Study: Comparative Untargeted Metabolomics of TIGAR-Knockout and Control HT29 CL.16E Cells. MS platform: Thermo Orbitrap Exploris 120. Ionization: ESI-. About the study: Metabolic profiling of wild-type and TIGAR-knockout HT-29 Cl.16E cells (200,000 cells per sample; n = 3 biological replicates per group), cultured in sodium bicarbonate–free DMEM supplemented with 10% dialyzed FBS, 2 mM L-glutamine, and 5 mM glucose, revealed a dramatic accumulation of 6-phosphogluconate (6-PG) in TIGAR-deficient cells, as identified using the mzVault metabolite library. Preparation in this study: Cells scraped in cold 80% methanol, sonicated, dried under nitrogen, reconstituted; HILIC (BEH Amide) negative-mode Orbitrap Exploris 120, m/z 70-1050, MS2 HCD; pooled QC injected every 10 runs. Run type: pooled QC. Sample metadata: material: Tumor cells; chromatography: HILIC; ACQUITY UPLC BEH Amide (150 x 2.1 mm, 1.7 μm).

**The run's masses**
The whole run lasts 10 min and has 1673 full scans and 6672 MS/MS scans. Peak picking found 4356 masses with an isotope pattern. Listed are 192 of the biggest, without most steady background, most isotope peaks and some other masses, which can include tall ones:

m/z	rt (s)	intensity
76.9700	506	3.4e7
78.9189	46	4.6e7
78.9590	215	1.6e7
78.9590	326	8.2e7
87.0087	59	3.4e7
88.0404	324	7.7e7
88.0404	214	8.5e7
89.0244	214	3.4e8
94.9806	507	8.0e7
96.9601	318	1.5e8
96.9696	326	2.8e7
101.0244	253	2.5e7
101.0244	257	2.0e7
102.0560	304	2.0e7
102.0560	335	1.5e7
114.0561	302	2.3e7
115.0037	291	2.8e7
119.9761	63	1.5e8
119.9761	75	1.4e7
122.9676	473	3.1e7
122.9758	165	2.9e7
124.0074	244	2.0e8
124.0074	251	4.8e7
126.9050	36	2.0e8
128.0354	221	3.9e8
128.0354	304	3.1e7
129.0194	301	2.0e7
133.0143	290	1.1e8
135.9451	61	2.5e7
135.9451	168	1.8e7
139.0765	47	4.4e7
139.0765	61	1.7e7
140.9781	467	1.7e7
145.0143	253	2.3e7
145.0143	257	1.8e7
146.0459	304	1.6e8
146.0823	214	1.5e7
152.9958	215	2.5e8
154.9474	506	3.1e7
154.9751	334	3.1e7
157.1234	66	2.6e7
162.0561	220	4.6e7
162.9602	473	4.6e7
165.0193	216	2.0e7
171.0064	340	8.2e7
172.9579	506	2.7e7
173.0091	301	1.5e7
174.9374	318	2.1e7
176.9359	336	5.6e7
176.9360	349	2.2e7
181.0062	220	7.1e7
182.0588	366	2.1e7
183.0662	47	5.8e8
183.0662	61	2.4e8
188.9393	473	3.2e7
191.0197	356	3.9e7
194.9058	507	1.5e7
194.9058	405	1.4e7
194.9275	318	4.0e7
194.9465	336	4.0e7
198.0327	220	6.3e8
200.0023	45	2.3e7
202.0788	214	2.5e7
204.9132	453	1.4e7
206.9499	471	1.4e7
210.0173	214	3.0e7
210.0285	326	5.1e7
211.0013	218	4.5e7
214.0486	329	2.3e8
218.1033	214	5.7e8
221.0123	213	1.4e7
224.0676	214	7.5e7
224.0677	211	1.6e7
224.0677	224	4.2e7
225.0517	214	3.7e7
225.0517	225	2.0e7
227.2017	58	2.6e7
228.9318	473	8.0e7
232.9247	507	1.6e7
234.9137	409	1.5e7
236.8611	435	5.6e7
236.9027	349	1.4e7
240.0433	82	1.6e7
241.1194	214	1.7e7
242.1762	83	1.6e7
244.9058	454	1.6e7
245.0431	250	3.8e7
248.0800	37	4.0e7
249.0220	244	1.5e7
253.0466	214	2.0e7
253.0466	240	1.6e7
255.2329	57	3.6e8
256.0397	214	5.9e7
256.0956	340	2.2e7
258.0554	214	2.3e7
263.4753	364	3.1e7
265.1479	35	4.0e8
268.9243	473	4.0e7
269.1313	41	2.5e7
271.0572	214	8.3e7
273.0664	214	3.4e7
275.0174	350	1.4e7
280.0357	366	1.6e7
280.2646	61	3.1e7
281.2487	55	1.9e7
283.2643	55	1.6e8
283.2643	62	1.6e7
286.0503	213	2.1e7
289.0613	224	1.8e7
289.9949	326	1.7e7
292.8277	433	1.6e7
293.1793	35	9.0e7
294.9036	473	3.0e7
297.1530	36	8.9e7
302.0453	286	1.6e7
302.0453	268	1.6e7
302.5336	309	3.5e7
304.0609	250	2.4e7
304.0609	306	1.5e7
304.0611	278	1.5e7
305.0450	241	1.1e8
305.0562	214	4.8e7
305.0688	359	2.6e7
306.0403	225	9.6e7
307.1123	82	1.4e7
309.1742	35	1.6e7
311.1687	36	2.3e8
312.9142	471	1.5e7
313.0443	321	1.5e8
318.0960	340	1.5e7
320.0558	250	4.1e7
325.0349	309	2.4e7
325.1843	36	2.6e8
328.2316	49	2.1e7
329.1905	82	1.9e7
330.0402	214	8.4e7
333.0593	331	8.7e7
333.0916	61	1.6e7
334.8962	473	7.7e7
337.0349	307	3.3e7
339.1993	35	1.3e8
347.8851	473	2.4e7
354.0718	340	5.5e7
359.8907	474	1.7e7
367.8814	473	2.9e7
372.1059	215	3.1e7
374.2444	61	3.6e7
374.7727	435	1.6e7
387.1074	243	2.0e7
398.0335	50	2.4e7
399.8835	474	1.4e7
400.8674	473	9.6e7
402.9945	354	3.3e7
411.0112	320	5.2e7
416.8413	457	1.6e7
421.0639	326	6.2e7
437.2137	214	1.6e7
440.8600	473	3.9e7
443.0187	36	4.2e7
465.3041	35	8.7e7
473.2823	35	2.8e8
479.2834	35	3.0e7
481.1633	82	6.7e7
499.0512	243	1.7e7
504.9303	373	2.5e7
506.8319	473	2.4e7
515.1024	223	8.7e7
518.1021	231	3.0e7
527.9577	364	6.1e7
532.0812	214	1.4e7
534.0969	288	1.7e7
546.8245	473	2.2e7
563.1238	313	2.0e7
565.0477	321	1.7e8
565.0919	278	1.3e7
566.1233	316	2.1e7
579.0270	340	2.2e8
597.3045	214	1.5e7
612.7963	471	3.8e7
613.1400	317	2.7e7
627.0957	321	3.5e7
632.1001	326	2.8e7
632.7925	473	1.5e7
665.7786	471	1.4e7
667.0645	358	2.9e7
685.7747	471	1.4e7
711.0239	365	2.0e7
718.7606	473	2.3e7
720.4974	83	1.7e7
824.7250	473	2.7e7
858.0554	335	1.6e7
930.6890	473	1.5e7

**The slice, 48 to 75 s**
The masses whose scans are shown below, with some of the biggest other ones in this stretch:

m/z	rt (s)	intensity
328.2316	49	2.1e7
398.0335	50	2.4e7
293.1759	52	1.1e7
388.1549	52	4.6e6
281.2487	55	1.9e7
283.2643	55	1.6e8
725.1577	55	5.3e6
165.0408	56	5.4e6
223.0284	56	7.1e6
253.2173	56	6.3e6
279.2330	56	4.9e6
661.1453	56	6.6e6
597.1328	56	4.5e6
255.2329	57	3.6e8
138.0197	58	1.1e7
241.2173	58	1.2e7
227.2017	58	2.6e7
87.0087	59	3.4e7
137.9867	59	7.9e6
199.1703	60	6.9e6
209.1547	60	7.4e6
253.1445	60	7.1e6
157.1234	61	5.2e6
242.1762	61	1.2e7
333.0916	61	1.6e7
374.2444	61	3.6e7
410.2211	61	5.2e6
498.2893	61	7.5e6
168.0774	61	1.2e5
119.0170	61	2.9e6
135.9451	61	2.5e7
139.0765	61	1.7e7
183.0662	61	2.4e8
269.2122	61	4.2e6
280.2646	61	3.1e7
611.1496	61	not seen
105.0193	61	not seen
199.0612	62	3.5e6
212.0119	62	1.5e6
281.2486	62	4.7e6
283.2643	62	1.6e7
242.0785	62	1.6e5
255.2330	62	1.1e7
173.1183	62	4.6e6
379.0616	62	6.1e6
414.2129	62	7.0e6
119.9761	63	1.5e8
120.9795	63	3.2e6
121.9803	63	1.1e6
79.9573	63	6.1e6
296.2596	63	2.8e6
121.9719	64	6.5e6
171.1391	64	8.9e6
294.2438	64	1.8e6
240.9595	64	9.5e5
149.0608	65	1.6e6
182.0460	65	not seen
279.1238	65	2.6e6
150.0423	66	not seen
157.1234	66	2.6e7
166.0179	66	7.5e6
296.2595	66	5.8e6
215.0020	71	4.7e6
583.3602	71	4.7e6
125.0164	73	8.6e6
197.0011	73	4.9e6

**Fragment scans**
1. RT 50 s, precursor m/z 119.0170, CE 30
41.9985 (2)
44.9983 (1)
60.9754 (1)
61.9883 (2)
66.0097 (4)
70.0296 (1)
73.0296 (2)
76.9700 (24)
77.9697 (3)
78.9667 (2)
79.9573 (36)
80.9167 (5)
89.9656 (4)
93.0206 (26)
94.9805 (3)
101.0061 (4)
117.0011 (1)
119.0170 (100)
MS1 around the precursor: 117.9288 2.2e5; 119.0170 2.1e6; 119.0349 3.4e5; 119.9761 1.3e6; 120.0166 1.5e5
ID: Neutral losses: H2O to 101.0061, C3H6 to 76.9700. By mass alone: 73.0296 C3H5O2-. No formula scored well. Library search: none.

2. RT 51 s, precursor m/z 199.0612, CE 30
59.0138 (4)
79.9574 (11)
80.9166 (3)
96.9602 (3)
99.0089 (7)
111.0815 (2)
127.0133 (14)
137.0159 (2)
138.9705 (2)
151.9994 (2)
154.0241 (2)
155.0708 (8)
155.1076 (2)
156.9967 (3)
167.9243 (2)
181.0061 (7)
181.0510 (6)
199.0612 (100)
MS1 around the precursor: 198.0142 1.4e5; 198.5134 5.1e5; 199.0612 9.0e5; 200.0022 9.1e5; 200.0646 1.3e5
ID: Composition C9H11O5-; not identified further.

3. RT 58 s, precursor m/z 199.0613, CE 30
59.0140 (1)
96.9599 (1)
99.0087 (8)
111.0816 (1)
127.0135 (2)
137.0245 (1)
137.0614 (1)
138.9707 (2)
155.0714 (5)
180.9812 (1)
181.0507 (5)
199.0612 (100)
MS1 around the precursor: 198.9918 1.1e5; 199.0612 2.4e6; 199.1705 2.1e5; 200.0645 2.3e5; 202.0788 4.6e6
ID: Ion C9H11O5-, likely [M-H]- of C9H12O5; structure open.
Peak formulas, by exact mass:
- 199.0612: C9H11O5- (precursor)
- 181.0507: C9H9O4- (H2O lost)
- 155.0714: C8H11O3- (CO2 lost)
- 137.0614: C8H9O2- (CH2O3 lost)
- 137.0245: C7H5O3- (C2H6O2 lost)
- 111.0816: C7H11O- (C2O4 lost)
- 99.0087: C4H3O3-
- 59.0140: C2H3O2-

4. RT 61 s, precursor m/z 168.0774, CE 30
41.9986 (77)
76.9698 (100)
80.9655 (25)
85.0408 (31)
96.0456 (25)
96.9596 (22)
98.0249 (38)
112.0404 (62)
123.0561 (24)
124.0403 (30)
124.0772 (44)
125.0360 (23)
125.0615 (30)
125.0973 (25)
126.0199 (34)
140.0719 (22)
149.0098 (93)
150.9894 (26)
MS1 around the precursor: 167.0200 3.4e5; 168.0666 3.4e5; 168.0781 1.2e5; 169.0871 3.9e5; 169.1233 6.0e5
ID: Ion C7H10N3O2-, likely [M-H]- of C7H11N3O2; structure open. The spectrum may be mixed.

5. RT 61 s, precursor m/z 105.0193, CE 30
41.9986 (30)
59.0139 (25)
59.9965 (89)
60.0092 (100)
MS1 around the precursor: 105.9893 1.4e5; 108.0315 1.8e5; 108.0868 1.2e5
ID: Composition C3H5O4-; not identified further. Much of the strong signal is not assigned to this ion.

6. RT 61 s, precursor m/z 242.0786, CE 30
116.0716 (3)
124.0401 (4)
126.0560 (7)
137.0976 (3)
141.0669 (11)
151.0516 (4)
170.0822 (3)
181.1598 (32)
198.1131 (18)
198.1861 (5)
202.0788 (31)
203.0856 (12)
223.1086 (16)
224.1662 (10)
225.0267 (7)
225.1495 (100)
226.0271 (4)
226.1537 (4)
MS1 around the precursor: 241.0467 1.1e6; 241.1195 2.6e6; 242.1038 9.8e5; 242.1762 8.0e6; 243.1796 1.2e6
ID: Ion formula probably C9H12N3O5-. A better scan would help confirm this. The spectrum may be mixed.

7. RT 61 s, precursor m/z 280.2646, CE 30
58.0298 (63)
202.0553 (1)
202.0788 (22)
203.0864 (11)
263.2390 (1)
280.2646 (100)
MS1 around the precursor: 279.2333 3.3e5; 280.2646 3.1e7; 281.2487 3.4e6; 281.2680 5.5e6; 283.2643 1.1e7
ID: A weak lead: FA 18:1 amide, C18H35NO, [M-H]-. A better scan would help confirm this.
Peak formulas, by exact mass:
- 280.2646: C18H34NO- (precursor)
- 58.0298: C2H4NO-

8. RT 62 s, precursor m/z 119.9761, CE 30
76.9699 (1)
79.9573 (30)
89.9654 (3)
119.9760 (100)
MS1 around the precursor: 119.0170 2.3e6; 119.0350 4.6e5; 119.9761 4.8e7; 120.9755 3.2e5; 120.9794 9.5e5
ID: Ion C2H2NO3S-, likely [M-H]- of C2H3NO3S; structure open.
Peak formulas, by exact mass:
- 119.9760: C2H2NO3S- (precursor)
- 89.9654: CNO2S- (CH2O lost)
Possible structures for C2H3NO3S [M-H]- (probability):
- cyanomethanesulfonic acid, N#CCS(=O)(=O)O 0.31
- 1H-azirine-2-sulfonic acid, O=S(=O)(O)C1=CN1 0.03
- other 0.66

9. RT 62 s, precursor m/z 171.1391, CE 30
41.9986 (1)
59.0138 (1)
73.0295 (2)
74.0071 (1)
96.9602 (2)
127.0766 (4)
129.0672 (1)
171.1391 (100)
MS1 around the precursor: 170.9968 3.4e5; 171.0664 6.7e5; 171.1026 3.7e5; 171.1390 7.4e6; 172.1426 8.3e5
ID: Ion C10H19O2-, likely [M-H]- of C10H20O2; structure open.
Peak formulas, by exact mass:
- 171.1391: C10H19O2- (precursor)
- 127.0766: C7H11O2- (C3H8 lost)
- 73.0295: C3H5O2- (C7H14 lost)
- 59.0138: C2H3O2-
Possible structures for C10H20O2 [M-H]- (probability):
- 2,3,4,5-tetramethylhexanoic acid, CC(C)C(C)C(C)C(C)C(=O)O 0.05
- 2,4-dimethyl-3-propan-2-ylpentanoic acid, CC(C)C(C(C)C)C(C)C(=O)O 0.04
- 3,3-diethyl-2-methylpentanoic acid, CCC(CC)(CC)C(C)C(=O)O 0.04
- other 0.87

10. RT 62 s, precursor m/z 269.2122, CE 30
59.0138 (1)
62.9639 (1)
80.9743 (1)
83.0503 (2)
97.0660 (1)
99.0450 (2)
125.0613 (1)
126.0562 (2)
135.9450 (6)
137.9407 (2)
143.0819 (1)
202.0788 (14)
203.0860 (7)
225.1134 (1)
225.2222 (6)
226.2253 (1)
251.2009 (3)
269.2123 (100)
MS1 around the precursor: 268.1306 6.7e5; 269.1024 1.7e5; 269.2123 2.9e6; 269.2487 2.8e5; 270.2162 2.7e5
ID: Ion C16H29O3-, likely [M-H]- of C16H30O3; structure open.

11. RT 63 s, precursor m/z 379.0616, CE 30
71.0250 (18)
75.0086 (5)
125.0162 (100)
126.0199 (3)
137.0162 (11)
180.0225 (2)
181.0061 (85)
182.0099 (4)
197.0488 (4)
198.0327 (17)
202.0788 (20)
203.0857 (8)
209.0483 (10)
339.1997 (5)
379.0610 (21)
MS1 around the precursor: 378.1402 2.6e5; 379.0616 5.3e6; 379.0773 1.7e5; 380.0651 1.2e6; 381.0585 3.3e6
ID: By mass alone: 75.0086 C2H3O3-, 71.0250 C2H3N2O-. No formula scored well. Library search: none.

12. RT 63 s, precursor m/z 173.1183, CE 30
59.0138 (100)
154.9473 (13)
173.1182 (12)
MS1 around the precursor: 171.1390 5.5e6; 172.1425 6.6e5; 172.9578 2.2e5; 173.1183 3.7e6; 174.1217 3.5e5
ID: Ion C9H17O3-, likely [M-H]- of C9H18O3; structure open.
Peak formulas, by exact mass:
- 173.1182: C9H17O3- (precursor)
- 59.0138: C2H3O2-

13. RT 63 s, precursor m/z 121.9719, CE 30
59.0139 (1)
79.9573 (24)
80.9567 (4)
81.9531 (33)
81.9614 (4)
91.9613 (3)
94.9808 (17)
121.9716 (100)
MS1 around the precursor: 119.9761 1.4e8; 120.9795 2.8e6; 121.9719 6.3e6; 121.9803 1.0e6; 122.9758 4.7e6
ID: Reads as inorganic or metal-containing ion.

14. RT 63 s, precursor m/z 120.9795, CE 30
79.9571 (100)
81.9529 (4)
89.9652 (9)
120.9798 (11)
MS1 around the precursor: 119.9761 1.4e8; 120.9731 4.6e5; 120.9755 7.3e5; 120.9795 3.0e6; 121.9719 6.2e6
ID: Ion C2H2NO3S-, likely [M-H]- of C2H3NO3S; structure open. What was isolated is the M+1 isotope of that ion.

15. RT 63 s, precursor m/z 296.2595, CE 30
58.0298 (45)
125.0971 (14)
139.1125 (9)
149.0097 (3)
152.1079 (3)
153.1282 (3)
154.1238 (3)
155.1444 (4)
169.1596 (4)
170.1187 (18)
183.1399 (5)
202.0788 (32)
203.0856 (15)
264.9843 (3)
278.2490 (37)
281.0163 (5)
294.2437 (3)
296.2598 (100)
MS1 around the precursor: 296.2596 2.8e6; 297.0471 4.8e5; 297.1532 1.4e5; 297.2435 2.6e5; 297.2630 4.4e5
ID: A weak lead: FA 18:1;O amide, C18H35NO2, [M-H]-.
Peak formulas, by exact mass:
- 296.2598: C18H34NO2- (precursor)
- 278.2490: C18H32NO- (H2O lost)
- 183.1399: C11H19O2-
- 170.1187: C9H16NO2-
- 169.1596: C11H21O-
- 155.1444: C10H19O-
- 154.1238: C9H16NO-
- 153.1282: C10H17O-
- 152.1079: C9H14NO-
- 139.1125: C9H15O-
- 125.0971: C8H13O-
- 58.0298: C2H4NO-

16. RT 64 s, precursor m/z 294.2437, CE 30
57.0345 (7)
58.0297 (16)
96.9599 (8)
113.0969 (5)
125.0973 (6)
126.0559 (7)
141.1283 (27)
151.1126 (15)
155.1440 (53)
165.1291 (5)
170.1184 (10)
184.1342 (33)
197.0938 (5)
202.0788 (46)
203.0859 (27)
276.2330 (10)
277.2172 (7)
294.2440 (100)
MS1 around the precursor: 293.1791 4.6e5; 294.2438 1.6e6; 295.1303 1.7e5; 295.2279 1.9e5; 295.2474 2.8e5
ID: Ion formula probably C18H32NO2-.
Peak formulas, by exact mass:
- 294.2440: C18H32NO2- (precursor)
- 277.2172: C18H29O2- (NH3 lost)
- 276.2330: C18H30NO- (H2O lost)
- 184.1342: C10H18NO2-
- 170.1184: C9H16NO2-
- 165.1291: C11H17O-
- 155.1440: C10H19O-
- 151.1126: C10H15O-
- 141.1283: C9H17O-
- 126.0559: C6H8NO2-
- 125.0973: C8H13O-
- 113.0969: C7H13O-
- 58.0297: C2H4NO-
- 57.0345: C3H5O-

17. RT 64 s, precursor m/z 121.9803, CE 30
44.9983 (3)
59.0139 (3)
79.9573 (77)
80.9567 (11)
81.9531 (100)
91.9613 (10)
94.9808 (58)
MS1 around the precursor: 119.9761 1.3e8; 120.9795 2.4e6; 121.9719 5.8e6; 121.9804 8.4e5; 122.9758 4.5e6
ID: Reads as inorganic or metal-containing ion. The spectrum may be mixed.

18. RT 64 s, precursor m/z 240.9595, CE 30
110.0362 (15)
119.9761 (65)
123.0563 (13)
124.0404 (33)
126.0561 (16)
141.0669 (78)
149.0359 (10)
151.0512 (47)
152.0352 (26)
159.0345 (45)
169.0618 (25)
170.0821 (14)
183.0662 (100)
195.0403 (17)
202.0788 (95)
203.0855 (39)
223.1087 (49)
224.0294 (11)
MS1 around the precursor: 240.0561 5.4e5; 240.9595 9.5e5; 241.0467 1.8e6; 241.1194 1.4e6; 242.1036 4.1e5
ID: Elutes with scan 8, and together they fit one molecule, C2H3NO3S, as [M-H]- there and [2M-H]- here. So this ion is probably C4H5N2O6S2-.

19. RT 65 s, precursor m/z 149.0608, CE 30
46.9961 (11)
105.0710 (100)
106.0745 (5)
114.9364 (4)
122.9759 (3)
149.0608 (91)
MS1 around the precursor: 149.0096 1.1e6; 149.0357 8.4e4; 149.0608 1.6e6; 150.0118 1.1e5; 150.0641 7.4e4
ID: Ion C9H9O2-, likely [M-H]- of C9H10O2; structure open.
Peak formulas, by exact mass:
- 149.0608: C9H9O2- (precursor)
- 105.0710: C8H9- (CO2 lost)
Possible structures for C9H10O2 [M-H]- (probability):
- Hydrocinnamic acid, O=C(O)CCc1ccccc1 0.29
- 2,3-dimethylbenzoic acid, Cc1cccc(C(=O)O)c1C 0.12
- 2,6-dimethylbenzoic acid, Cc1cccc(C)c1C(=O)O 0.08
- 2,4-dimethylbenzoic acid, Cc1ccc(C(=O)O)c(C)c1 0.06
- Hydratropic acid, CC(C(=O)O)c1ccccc1 0.06
- other 0.39

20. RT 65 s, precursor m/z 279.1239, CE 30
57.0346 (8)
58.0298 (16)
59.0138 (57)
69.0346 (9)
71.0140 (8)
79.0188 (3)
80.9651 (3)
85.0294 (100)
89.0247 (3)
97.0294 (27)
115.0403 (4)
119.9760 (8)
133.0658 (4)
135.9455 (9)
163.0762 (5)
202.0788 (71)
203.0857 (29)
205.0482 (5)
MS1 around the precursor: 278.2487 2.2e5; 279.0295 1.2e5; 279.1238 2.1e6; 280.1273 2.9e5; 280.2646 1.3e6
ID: Ion C15H19O5-, likely [M-H]- of C15H20O5; structure open.
Peak formulas, by exact mass:
- 163.0762: C10H11O2-
- 115.0403: C5H7O3-
- 97.0294: C5H5O2-
- 85.0294: C4H5O2-
- 71.0140: C3H3O2-
- 69.0346: C4H5O-
- 59.0138: C2H3O2-
- 57.0346: C3H5O-

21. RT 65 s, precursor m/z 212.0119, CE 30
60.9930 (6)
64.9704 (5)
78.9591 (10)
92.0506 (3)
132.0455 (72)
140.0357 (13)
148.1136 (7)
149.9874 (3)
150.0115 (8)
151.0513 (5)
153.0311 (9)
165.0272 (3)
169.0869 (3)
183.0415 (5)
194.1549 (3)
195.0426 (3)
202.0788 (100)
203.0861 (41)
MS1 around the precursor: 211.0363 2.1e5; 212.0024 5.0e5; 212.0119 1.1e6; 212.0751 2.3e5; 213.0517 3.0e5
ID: Neutral losses: HPO3 to 132.0455. No formula scored well. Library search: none.

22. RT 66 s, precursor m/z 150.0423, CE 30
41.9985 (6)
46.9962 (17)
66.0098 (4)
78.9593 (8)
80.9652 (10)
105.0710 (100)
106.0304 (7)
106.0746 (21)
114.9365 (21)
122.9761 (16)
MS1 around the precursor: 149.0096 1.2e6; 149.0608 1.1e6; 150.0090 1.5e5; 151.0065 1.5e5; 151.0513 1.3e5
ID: Ion formula probably C5H4N5O-. A better scan would help confirm this. Much of the strong signal is not assigned to this ion.

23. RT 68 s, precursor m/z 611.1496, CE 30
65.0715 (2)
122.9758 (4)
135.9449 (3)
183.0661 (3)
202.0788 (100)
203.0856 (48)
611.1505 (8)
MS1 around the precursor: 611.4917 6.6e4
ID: Tentative formulas, best first: C33H27N2O8S- 0.17. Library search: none.

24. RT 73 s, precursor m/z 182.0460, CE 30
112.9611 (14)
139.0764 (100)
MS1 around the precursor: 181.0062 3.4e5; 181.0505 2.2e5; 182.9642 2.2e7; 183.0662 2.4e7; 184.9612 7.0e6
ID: Ion formula probably C8H8NO4-. Another ion of the same compound would help confirm this. Much of the strong signal is not assigned to this ion.

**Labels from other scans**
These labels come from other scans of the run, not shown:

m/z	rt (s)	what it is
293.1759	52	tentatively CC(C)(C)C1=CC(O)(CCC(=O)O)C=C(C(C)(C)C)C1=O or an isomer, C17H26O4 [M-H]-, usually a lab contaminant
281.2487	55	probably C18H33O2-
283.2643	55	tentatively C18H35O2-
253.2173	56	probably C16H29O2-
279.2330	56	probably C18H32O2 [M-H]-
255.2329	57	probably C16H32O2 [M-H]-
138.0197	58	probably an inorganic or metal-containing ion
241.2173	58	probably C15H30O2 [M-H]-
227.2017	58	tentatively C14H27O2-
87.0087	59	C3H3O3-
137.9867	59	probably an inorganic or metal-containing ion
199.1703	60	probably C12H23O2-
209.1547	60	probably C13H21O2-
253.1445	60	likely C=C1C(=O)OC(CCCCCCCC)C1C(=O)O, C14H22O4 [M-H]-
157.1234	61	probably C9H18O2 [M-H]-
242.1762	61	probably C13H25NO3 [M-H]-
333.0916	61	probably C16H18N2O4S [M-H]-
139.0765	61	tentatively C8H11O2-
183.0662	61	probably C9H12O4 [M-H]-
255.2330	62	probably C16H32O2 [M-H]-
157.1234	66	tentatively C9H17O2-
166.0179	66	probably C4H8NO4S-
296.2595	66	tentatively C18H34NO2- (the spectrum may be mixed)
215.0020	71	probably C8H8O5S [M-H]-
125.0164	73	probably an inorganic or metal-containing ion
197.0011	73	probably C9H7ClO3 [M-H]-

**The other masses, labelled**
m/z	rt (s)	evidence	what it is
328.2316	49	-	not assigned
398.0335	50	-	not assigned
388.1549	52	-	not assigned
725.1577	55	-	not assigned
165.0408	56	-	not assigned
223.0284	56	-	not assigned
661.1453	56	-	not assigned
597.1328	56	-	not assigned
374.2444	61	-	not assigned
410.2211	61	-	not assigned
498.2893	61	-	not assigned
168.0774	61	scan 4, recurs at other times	probably C7H11N3O2 [M-H]- (the spectrum may be mixed) (perhaps background, or a peak's tail)
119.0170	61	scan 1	not assigned
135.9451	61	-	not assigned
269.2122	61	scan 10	probably C16H30O3 [M-H]-
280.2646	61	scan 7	tentatively FA 18:1 amide, C18H35NO [M-H]-, usually a lab contaminant
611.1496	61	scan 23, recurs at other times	not assigned (perhaps background, or a peak's tail)
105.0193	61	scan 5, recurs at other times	probably C3H5O4- (the spectrum may be mixed) (not in the survey scan, so doubtful) (perhaps background, or a peak's tail)
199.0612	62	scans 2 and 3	probably C9H12O5 [M-H]-
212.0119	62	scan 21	not assigned
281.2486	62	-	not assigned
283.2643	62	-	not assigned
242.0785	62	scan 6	tentatively C9H12N3O5- (the spectrum may be mixed)
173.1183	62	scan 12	probably C9H18O3 [M-H]-
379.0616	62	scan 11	not assigned
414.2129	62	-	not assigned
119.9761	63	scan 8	probably C2H3NO3S [M-H]-
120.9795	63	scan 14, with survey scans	probably an isotope peak of 119.9761
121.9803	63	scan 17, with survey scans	probably an isotope peak of 119.9761
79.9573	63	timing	probably an in-source fragment of the molecule that gives 119.9761 (C2H3NO3S)
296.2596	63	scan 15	tentatively FA 18:1;O amide, C18H35NO2 [M-H]-
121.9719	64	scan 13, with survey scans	probably an isotope peak of 119.9761
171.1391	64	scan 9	probably C10H20O2 [M-H]-
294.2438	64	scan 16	tentatively C18H32NO2-
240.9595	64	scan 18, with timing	probably [2M-H]- of the molecule that gives 119.9761 (C2H3NO3S)
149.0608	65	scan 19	probably C9H10O2 [M-H]-
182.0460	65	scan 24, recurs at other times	tentatively C8H8NO4- (the spectrum may be mixed) (not in the survey scan, so doubtful) (perhaps background, or a peak's tail)
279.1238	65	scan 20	probably C15H20O5 [M-H]-
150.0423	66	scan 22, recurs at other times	tentatively C5H4N5O- (the spectrum may be mixed) (not in the survey scan, so doubtful) (perhaps background, or a peak's tail)
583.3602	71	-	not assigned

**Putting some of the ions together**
- At 63 s, 3 masses probably come from one molecule, C2H3NO3S: 119.9761 [M-H]-, 240.9595 [2M-H]- and 79.9573 fragment.